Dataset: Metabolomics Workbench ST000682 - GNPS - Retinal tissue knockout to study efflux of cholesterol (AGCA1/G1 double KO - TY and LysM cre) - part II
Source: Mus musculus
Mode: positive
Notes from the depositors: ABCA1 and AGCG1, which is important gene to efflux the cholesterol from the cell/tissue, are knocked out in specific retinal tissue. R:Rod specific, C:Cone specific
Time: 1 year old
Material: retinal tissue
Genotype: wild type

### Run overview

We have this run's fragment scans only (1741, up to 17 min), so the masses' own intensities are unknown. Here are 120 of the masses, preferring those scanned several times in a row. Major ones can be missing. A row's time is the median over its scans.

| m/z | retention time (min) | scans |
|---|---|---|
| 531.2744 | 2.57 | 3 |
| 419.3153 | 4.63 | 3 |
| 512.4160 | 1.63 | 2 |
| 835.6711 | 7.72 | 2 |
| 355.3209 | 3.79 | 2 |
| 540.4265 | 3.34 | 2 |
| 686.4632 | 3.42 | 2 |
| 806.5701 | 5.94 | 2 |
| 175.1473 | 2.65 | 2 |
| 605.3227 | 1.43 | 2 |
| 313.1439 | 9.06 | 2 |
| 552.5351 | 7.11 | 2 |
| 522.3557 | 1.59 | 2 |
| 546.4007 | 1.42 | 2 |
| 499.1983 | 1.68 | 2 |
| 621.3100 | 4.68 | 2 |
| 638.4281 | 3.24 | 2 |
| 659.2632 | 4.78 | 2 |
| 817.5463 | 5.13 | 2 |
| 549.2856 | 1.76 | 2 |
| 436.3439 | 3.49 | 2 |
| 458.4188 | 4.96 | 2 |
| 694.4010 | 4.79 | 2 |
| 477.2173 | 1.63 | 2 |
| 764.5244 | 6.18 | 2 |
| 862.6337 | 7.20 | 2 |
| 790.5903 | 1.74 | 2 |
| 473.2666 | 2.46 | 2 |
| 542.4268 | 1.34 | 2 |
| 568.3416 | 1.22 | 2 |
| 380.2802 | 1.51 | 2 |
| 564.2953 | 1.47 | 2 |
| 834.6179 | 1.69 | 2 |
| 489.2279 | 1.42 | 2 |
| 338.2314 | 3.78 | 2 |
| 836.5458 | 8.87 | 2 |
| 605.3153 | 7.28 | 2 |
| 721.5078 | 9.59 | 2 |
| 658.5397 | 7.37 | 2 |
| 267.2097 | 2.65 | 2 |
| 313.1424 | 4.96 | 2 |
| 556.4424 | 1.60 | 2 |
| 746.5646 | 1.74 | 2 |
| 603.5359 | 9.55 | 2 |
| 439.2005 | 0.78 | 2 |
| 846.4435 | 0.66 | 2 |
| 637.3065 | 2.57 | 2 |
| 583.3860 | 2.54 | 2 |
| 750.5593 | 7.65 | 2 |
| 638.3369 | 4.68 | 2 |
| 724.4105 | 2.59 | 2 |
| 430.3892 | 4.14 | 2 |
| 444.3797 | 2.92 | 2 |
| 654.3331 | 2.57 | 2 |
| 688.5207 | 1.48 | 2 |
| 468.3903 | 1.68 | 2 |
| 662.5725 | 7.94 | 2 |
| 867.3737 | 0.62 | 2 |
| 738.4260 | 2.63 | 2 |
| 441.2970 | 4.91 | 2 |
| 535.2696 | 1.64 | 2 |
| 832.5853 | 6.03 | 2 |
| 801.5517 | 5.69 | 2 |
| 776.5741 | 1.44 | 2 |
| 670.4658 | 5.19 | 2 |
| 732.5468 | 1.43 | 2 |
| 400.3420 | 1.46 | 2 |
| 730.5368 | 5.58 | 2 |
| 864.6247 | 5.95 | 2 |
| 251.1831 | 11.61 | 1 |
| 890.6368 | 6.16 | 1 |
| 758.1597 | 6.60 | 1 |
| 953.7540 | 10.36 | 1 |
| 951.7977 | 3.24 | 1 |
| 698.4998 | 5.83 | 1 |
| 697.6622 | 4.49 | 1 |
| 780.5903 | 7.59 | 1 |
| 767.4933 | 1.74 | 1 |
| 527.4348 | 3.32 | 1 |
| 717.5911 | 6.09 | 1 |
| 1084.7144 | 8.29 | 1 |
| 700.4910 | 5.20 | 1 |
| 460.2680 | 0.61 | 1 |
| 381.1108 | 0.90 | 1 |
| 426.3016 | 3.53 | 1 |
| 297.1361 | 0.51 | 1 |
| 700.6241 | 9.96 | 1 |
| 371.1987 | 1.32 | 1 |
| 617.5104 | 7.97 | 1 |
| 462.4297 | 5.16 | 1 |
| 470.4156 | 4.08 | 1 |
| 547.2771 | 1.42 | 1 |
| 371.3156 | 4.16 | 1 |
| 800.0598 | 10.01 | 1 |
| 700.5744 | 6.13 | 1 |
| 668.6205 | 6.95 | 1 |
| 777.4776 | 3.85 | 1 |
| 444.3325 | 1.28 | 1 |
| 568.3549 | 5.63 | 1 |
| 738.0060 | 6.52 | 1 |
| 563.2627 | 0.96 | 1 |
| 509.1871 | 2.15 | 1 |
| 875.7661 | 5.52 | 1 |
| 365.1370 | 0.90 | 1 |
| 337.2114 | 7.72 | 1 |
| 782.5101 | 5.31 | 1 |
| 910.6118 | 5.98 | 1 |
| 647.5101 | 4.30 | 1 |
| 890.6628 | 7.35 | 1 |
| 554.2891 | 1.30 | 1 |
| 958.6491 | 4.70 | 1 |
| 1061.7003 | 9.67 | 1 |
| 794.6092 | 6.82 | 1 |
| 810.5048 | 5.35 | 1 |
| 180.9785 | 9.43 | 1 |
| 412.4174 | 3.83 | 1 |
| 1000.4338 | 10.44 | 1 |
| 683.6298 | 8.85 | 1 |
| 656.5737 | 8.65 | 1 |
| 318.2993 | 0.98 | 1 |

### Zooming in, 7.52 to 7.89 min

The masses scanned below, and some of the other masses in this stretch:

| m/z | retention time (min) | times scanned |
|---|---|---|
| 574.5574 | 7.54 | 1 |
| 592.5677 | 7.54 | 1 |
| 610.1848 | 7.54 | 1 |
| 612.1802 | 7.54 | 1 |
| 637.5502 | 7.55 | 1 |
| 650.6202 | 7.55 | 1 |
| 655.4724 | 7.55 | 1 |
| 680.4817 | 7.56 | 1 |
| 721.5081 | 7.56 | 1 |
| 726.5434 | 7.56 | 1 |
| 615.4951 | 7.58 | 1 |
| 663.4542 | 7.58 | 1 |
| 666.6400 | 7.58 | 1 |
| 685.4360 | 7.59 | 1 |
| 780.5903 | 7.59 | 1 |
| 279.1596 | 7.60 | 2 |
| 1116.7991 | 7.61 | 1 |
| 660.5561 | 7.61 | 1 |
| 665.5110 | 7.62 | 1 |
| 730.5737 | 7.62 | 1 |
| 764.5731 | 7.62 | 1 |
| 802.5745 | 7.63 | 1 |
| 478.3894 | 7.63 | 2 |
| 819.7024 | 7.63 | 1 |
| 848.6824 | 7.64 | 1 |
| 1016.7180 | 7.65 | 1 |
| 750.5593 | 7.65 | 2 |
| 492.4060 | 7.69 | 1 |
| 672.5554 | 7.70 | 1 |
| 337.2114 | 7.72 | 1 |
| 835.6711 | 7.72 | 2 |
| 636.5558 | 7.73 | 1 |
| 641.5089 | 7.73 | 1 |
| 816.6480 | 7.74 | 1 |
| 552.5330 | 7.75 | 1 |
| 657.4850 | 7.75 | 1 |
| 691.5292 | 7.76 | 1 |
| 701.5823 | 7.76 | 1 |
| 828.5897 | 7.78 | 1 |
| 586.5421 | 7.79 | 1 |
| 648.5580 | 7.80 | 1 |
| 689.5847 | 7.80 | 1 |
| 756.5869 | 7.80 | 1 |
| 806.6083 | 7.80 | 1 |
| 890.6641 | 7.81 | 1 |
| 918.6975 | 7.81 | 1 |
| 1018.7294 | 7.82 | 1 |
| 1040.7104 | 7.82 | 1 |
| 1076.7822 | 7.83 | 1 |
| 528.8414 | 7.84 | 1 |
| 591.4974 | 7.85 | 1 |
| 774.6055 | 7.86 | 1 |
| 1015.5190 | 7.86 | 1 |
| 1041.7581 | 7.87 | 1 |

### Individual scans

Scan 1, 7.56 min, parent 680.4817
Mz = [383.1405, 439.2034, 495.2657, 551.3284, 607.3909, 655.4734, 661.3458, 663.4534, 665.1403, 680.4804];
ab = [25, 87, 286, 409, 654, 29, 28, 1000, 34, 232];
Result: Tentatively Tris(2,4-di-tert-butylphenyl)phosphate, CC(C)(C)c1ccc(OP(=O)(Oc2ccc(C(C)(C)C)cc2C(C)(C)C)Oc2ccc(C(C)(C)C)cc2C(C)(C)C)c(C(C)(C)C)c1 (C42H63O4P, [M+NH4]+). Class: Organic phosphoric acids and derivatives.
Structure candidates for C42H63O4P [M+NH4]+, most likely first: Tris(2,4-di-tert-butylphenyl)phosphate, CC(C)(C)c1ccc(OP(=O)(Oc2ccc(C(C)(C)C)cc2C(C)(C)C)Oc2ccc(C(C)(C)C)cc2C(C)(C)C)c(C(C)(C)C)c1 53% | tris(3,5-ditert-butylphenyl) phosphate, CC(C)(C)c1cc(OP(=O)(Oc2cc(C(C)(C)C)cc(C(C)(C)C)c2)Oc2cc(C(C)(C)C)cc(C(C)(C)C)c2)cc(C(C)(C)C)c1 4% | something else 43%
Peak formulas, by exact mass: 439.2034 = C26H32O4P+ | 495.2657 = C30H40O4P+ | 551.3284 = C34H48O4P+ | 607.3909 = C38H56O4P+ | 663.4534 = C42H64O4P+ | 680.4804 = C42H67NO4P+ precursor

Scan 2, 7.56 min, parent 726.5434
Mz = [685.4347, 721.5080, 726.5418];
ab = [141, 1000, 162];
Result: Best ion formula, uncertain: C39H78NNaO7P+. A better scan would help confirm this. Much of the strong signal is not assigned to this ion.

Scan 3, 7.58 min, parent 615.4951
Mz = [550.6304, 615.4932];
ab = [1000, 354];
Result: Composition C37H68NaO5+; not identified further. This ion alone may not settle the call. Much of the strong signal is not assigned to this ion.

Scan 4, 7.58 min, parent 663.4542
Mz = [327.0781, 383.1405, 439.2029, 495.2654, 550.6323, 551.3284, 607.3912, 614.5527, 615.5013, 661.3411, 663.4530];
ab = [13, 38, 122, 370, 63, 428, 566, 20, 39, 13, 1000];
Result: Comes out with scan 1, and together they fit one molecule, C42H63O4P, as [M+NH4]+ there and [M+H]+ here. [M+H]+, C42H63O4P, CC(C)(C)c1ccc(OP(=O)(Oc2ccc(C(C)(C)C)cc2C(C)(C)C)Oc2ccc(C(C)(C)C)cc2C(C)(C)C)c(C(C)(C)C)c1, Tris(2,4-di-tert-butylphenyl)phosphate [level 2]. Class: Organic phosphoric acids and derivatives.
Peak formulas, by exact mass: 383.1405 = C22H24O4P+ | 439.2029 = C26H32O4P+ | 495.2654 = C30H40O4P+ | 551.3284 = C34H48O4P+ | 607.3912 = C38H56O4P+ | 663.4530 = C42H64O4P+ precursor

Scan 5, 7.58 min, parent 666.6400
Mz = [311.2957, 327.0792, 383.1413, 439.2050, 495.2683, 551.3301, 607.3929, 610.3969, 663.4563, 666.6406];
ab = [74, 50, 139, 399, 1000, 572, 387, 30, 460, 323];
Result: Best ion formula, uncertain: C42H84NO4+. Much of the strong signal is not assigned to this ion.

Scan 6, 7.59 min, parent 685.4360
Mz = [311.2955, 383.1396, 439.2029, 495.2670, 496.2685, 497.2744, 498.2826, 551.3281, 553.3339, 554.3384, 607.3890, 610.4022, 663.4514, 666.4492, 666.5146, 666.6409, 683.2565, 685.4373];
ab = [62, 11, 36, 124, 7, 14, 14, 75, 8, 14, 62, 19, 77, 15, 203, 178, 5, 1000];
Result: Elutes with scan 4, and together they fit one molecule, C42H63O4P, as [M+H]+ there and [M+Na]+ here. That would make the ion C42H63NaO4P+.

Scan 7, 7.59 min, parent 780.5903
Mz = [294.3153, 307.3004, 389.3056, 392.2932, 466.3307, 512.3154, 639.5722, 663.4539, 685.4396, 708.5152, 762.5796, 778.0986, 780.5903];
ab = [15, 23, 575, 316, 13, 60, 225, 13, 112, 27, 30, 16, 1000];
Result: A weak lead: PE O-40:5, C45H82NO7P, [M+H]+.
Peak formulas, by exact mass: 307.3004 = C21H39O+ | 389.3056 = C25H41O3+ | 512.3154 = C27H47NO6P+ | 639.5722 = C43H75O3+ | 762.5796 = C45H81NO6P+ | 780.5903 = C45H83NO7P+ precursor

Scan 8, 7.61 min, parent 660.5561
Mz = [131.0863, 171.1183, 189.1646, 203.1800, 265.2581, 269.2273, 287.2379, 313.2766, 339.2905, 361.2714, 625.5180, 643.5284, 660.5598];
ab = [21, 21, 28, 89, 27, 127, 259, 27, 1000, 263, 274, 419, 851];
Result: DG 18:1_20:4, C41H70O5, [M+NH4]+; diacylglycerol by its class-specific fragments. Chain lengths come from the fragments; sn-positions and double-bond positions are open.
Peak formulas, by exact mass: 203.1800 = C15H23+ | 269.2273 = C20H29+ | 287.2379 = C20H31O+ | 339.2905 = C21H39O3+ | 361.2714 = C23H37O3+ | 625.5180 = C41H69O4+ | 643.5284 = C41H71O5+ | 660.5598 = C41H74NO5+ precursor

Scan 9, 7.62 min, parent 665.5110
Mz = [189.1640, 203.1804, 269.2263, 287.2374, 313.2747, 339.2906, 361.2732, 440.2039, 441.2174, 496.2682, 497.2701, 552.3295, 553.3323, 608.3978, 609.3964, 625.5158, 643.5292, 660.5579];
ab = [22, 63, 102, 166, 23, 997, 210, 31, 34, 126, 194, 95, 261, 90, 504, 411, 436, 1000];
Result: Comes out with scan 8, and the two masses fit one molecule, C41H70O5, as [M+NH4]+ there and [M+Na]+ here. The ion is then C41H70NaO5+.

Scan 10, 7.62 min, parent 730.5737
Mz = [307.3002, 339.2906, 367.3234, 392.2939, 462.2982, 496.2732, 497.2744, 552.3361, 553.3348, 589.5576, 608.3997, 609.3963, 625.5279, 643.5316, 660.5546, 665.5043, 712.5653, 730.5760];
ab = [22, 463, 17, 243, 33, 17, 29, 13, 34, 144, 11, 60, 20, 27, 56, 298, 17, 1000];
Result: A weak lead: PE O-36:2, C41H80NO7P, [M+H]+.
Peak formulas, by exact mass: 307.3002 = C21H39O+ | 339.2906 = C21H39O3+ | 462.2982 = C23H45NO6P+ | 589.5576 = C39H73O3+ | 730.5760 = C41H81NO7P+ precursor

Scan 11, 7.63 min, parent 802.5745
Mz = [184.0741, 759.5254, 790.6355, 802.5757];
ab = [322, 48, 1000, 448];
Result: Appears at about the same time as scan 7, and the two masses fit one molecule, C45H82NO7P, as [M+H]+ there and [M+Na]+ here. That would make the ion C45H82NNaO7P+.

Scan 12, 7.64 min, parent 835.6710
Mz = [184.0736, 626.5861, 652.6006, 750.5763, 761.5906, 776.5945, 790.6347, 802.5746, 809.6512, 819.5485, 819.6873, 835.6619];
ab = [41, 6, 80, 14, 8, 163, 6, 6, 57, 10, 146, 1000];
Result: Ion C47H93N2NaO6P+, likely [M+Na]+ of C47H93N2O6P; structure open.
Peak formulas, by exact mass: 750.5763 = C42H82NNaO6P+ | 761.5906 = C43H83N2NaO5P+ | 776.5945 = C44H84NNaO6P+ | 835.6619 = C47H93N2NaO6P+ precursor

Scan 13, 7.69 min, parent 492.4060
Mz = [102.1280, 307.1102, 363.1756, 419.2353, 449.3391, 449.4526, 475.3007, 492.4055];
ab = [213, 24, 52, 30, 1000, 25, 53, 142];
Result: Best ion formula, uncertain: C30H54NO4+. A better scan would help confirm this. Much of the strong signal is not assigned to this ion.

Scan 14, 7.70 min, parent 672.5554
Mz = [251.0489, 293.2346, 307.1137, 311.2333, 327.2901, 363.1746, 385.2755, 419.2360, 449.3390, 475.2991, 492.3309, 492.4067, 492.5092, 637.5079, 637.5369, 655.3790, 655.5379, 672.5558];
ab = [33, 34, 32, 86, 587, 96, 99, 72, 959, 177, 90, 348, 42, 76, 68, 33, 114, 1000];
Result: Best ion formula, uncertain: C42H74NO5+.

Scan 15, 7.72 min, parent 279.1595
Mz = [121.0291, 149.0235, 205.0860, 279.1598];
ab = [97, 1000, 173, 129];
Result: Ion C16H23O4+, likely [M+H]+ of C16H22O4; structure open.
Structure candidates for C16H22O4 [M+H]+, most likely first: Octyl hydrogen phthalate, CCCCCCCCOC(=O)c1ccccc1C(=O)O 45% | Dibutyl phthalate, CCCCOC(=O)c1ccccc1C(=O)OCCCC 9% | Diisobutyl phthalate, CC(C)COC(=O)c1ccccc1C(=O)OCC(C)C 4% | Butyl isobutyl phthalate, CCCCOC(=O)c1ccccc1C(=O)OCC(C)C 3% | something else 39%
Peak formulas, by exact mass: 121.0291 = C7H5O2+ | 149.0235 = C8H5O3+ | 205.0860 = C12H13O3+ | 279.1598 = C16H23O4+ precursor

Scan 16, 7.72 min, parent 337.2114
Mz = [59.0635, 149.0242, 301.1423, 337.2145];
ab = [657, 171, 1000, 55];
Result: Likely metal adduct ion.

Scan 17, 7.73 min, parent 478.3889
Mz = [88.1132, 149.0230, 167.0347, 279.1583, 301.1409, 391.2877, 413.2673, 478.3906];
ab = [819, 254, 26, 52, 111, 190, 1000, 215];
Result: Best ion formula, uncertain: C29H52NO4+. A better scan would help confirm this.
Peak formulas, by exact mass: 88.1132 = C5H14N+ | 149.0230 = C8H5O3+ | 279.1583 = C16H23O4+ | 391.2877 = C24H39O4+ | 478.3906 = C29H52NO4+ precursor

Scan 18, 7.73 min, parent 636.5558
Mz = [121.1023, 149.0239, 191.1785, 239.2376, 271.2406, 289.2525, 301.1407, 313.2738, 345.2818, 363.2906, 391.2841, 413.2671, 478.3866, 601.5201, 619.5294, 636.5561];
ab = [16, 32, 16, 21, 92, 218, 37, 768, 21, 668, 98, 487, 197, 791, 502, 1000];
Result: Composition C39H74NO5+; not identified further. Class: Glycerolipids.
Peak formulas, by exact mass: 149.0239 = C8H5O3+ | 271.2406 = C20H31+ | 289.2525 = C20H33O+ | 313.2738 = C19H37O3+ | 363.2906 = C23H39O3+ | 478.3866 = C29H52NO4+ | 601.5201 = C39H69O4+ | 619.5294 = C39H71O5+ | 636.5561 = C39H74NO5+ precursor

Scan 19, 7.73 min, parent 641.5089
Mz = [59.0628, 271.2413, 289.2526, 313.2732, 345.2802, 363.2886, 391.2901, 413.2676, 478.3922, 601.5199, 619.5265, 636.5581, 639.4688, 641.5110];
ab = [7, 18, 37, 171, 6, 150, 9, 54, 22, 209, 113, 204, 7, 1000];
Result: Best ion formula, uncertain: C39H70NaO5+.
Peak formulas, by exact mass: 313.2732 = C19H37O3+ | 413.2676 = C24H38NaO4+ | 641.5110 = C39H70NaO5+ precursor

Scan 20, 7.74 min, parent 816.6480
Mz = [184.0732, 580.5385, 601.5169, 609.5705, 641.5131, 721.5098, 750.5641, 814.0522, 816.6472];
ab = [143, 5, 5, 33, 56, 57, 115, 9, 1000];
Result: Level 3: PC 38:1 | C46H90NO8P | [M+H]+.
Peak formulas, by exact mass: 184.0732 = C5H15NO4P+ | 641.5131 = C34H74O8P+ | 816.6472 = C46H91NO8P+ precursor

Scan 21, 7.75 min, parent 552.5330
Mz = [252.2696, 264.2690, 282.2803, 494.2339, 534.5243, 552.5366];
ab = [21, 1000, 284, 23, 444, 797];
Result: Lipid: Cer 18:1;O2/17:0 (C35H69NO3, [M+H]+).
Peak formulas, by exact mass: 264.2690 = C18H34N+ | 282.2803 = C18H36NO+ | 534.5243 = C35H68NO2+ | 552.5366 = C35H70NO3+ precursor

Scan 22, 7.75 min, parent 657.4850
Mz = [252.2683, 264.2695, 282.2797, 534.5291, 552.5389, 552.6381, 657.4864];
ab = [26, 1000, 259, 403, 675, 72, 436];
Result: Best ion formula, uncertain: C39H70KO5+. This ion alone may not settle the call. Much of the strong signal is not assigned to this ion.

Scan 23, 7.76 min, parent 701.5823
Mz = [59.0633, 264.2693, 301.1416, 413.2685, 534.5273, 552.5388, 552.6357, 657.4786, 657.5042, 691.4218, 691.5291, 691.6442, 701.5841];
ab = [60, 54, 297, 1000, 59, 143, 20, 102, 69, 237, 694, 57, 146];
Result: Best ion formula, uncertain: C43H77N2O5+. This ion alone may not settle the call. Much of the strong signal is not assigned to this ion.

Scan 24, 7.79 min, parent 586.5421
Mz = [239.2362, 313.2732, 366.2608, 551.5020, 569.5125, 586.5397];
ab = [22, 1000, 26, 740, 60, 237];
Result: [M+NH4]+ of DG 16:0_16:0, C35H68O5 (rule-based lipid annotation).
Peak formulas, by exact mass: 313.2732 = C19H37O3+ | 551.5020 = C35H67O4+ | 569.5125 = C35H69O5+ | 586.5397 = C35H72NO5+ precursor

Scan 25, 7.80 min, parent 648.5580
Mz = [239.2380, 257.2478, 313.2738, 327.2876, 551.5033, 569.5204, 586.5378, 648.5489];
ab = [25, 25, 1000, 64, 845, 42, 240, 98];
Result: Best ion formula, uncertain: C40H74NO5+.
Peak formulas, by exact mass: 313.2738 = C19H37O3+ | 327.2876 = C20H39O3+ | 551.5033 = C35H67O4+

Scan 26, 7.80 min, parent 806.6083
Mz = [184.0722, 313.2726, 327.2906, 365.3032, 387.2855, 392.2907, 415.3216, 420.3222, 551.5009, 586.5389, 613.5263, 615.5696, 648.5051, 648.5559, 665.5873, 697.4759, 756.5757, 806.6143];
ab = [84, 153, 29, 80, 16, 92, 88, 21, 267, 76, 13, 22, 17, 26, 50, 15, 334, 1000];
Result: Best ion formula, uncertain: C47H85NO7P+.
Peak formulas, by exact mass: 184.0722 = C5H15NO4P+ | 313.2726 = C19H37O3+ | 327.2906 = C20H39O3+ | 365.3032 = C23H41O3+ | 392.2907 = C20H43NO4P+ | 415.3216 = C27H43O3+ | 420.3222 = C22H47NO4P+ | 551.5009 = C35H67O4+ | 615.5696 = C41H75O3+ | 665.5873 = C45H77O3+ | 806.6143 = C47H85NO7P+ precursor

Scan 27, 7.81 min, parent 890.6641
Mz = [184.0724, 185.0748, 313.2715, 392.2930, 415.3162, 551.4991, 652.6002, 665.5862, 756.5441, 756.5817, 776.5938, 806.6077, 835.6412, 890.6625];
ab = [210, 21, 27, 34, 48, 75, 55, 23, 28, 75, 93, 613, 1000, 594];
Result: Best ion formula, uncertain: C52H93NO8P+.
Peak formulas, by exact mass: 184.0724 = C5H15NO4P+ | 776.5938 = C46H83NO6P+ | 806.6077 = C47H85NO7P+ | 890.6625 = C52H93NO8P+ precursor

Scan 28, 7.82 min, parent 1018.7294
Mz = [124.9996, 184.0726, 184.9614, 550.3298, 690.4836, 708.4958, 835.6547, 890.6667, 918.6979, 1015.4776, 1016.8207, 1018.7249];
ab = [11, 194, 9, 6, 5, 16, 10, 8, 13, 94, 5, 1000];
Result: Lipid PC 54:12 (C62H100NO8P, [M+H]+); chains and positions are not fixed.
Peak formulas, by exact mass: 124.9996 = C2H6O4P+ | 184.0726 = C5H15NO4P+ | 1018.7249 = C62H101NO8P+ precursor

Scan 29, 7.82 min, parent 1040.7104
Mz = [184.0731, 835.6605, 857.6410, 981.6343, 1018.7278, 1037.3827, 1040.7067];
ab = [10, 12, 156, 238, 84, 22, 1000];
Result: Appears at about the same time as scan 28, and the two masses fit one molecule, C62H100NO8P, as [M+H]+ there and [M+Na]+ here. So this ion is probably C62H100NNaO8P+.
Peak formulas, by exact mass: 981.6343 = C59H91NaO8P+ | 1040.7067 = C62H100NNaO8P+ precursor

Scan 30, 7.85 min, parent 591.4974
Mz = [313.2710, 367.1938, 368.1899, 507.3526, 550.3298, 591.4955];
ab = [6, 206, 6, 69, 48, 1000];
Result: Appears at about the same time as scan 24, and together they fit one molecule, C35H68O5, as [M+NH4]+ there and [M+Na]+ here. The ion is then C35H68NaO5+.

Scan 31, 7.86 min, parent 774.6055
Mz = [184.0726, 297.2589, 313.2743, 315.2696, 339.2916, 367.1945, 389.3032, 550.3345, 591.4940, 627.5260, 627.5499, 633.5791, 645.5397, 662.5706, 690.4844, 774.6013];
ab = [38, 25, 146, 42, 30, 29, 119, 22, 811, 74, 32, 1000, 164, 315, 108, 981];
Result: Ion C43H85NO8P+, likely [M+H]+ of C43H84NO8P; structure open. Class: Glycerophospholipids.
Peak formulas, by exact mass: 313.2743 = C19H37O3+ | 315.2696 = C22H35O+ | 389.3032 = C25H41O3+ | 633.5791 = C41H77O4+ | 645.5397 = C41H74O3P+ | 662.5706 = C41H76NO5+ | 774.6013 = C43H85NO8P+ precursor

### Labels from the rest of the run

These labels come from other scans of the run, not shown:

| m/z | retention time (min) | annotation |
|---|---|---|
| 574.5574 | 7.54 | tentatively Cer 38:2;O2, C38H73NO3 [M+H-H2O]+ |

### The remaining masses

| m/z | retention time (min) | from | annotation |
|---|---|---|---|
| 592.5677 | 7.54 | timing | probably [M+H]+ of the molecule that gives 574.5574 (tentatively Cer 38:2;O2) |
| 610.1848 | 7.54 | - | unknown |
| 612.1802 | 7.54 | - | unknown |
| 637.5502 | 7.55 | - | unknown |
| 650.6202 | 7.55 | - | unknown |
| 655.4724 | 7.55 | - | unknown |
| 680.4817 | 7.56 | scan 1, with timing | probably [M+NH4]+ of the molecule that gives 663.4542 (putatively Tris(2,4-di-tert-butylphenyl)phosphate), usually a lab contaminant |
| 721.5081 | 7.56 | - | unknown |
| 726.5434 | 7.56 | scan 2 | tentatively C39H78NNaO7P+ (the spectrum may be mixed) |
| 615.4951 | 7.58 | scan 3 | probably C37H68NaO5+ (the spectrum may be mixed) |
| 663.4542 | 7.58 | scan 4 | putatively Tris(2,4-di-tert-butylphenyl)phosphate, C42H63O4P [M+H]+, usually a lab contaminant |
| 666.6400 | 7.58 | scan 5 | tentatively C42H84NO4+ (the spectrum may be mixed) |
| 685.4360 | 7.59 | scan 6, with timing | probably [M+Na]+ of the molecule that gives 663.4542 (putatively Tris(2,4-di-tert-butylphenyl)phosphate), usually a lab contaminant |
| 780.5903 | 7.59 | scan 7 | tentatively PE O-40:5, C45H82NO7P [M+H]+ |
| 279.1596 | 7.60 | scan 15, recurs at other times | probably C16H22O4 [M+H]+ (perhaps background, or a peak's tail) |
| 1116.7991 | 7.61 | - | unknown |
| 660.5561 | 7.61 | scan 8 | DG 18:1_20:4, C41H70O5 [M+NH4]+ |
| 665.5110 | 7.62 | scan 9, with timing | probably [M+Na]+ of the molecule that gives 660.5561 (DG 18:1_20:4) |
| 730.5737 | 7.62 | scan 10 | tentatively PE O-36:2, C41H80NO7P [M+H]+ |
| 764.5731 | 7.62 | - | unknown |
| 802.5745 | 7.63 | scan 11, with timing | probably [M+Na]+ of the molecule that gives 780.5903 (tentatively PE O-40:5) |
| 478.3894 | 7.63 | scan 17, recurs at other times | tentatively C29H52NO4+ (perhaps background, or a peak's tail) |
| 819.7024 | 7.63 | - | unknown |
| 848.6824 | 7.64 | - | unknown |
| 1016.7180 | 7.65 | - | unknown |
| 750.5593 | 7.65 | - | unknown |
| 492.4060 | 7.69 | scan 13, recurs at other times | tentatively C30H54NO4+ (the spectrum may be mixed) (perhaps background, or a peak's tail) |
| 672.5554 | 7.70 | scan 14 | tentatively C42H74NO5+ |
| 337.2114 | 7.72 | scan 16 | probably a metal adduct ion |
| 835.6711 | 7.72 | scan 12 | probably C47H93N2O6P [M+Na]+ |
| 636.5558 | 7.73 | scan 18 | C39H74NO5+ |
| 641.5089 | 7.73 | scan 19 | tentatively C39H70NaO5+ |
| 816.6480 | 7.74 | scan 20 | PC 38:1, C46H90NO8P [M+H]+ |
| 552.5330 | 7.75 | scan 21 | Cer 18:1;O2/17:0, C35H69NO3 [M+H]+ |
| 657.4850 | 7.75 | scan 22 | tentatively C39H70KO5+ (the spectrum may be mixed) |
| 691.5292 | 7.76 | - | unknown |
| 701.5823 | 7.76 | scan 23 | tentatively C43H77N2O5+ (the spectrum may be mixed) |
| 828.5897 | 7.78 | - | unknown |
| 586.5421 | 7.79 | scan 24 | DG 16:0_16:0, C35H68O5 [M+NH4]+ |
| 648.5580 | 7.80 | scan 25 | tentatively C40H74NO5+ |
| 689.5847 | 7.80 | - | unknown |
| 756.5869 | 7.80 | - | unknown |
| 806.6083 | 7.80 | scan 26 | tentatively C47H85NO7P+ |
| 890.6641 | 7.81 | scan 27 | tentatively C52H93NO8P+ |
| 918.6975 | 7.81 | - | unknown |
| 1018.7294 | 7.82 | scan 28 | PC 54:12, C62H100NO8P [M+H]+ |
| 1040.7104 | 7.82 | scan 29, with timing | probably [M+Na]+ of the molecule that gives 1018.7294 (PC 54:12) |
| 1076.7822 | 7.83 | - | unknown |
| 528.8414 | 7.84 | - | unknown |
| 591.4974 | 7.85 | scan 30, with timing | probably [M+Na]+ of the molecule that gives 586.5421 (DG 16:0_16:0) |
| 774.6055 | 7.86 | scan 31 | probably C43H84NO8P [M+H]+ |
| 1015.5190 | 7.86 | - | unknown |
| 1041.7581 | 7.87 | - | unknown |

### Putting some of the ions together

- At 7.54 min, 2 masses probably come from one molecule, tentatively Cer 38:2;O2 (C38H73NO3): 574.5574 [M+H-H2O]+ and 592.5677 [M+H]+.
- At 7.58 min, 3 masses probably come from one molecule, putatively Tris(2,4-di-tert-butylphenyl)phosphate (C42H63O4P), usually a lab contaminant: 663.4542 [M+H]+, 685.4360 [M+Na]+ and 680.4817 [M+NH4]+.
- At 7.59 min, 2 masses probably come from one molecule, tentatively PE O-40:5 (C45H82NO7P): 780.5903 [M+H]+ and 802.5745 [M+Na]+.
- At 7.61 min, 2 masses probably come from one molecule, DG 18:1_20:4 (C41H70O5): 660.5561 [M+NH4]+ and 665.5110 [M+Na]+.
- At 7.79 min, 2 masses probably come from one molecule, DG 16:0_16:0 (C35H68O5): 586.5421 [M+NH4]+ and 591.4974 [M+Na]+.
- At 7.82 min, 2 masses probably come from one molecule, PC 54:12 (C62H100NO8P): 1018.7294 [M+H]+ and 1040.7104 [M+Na]+.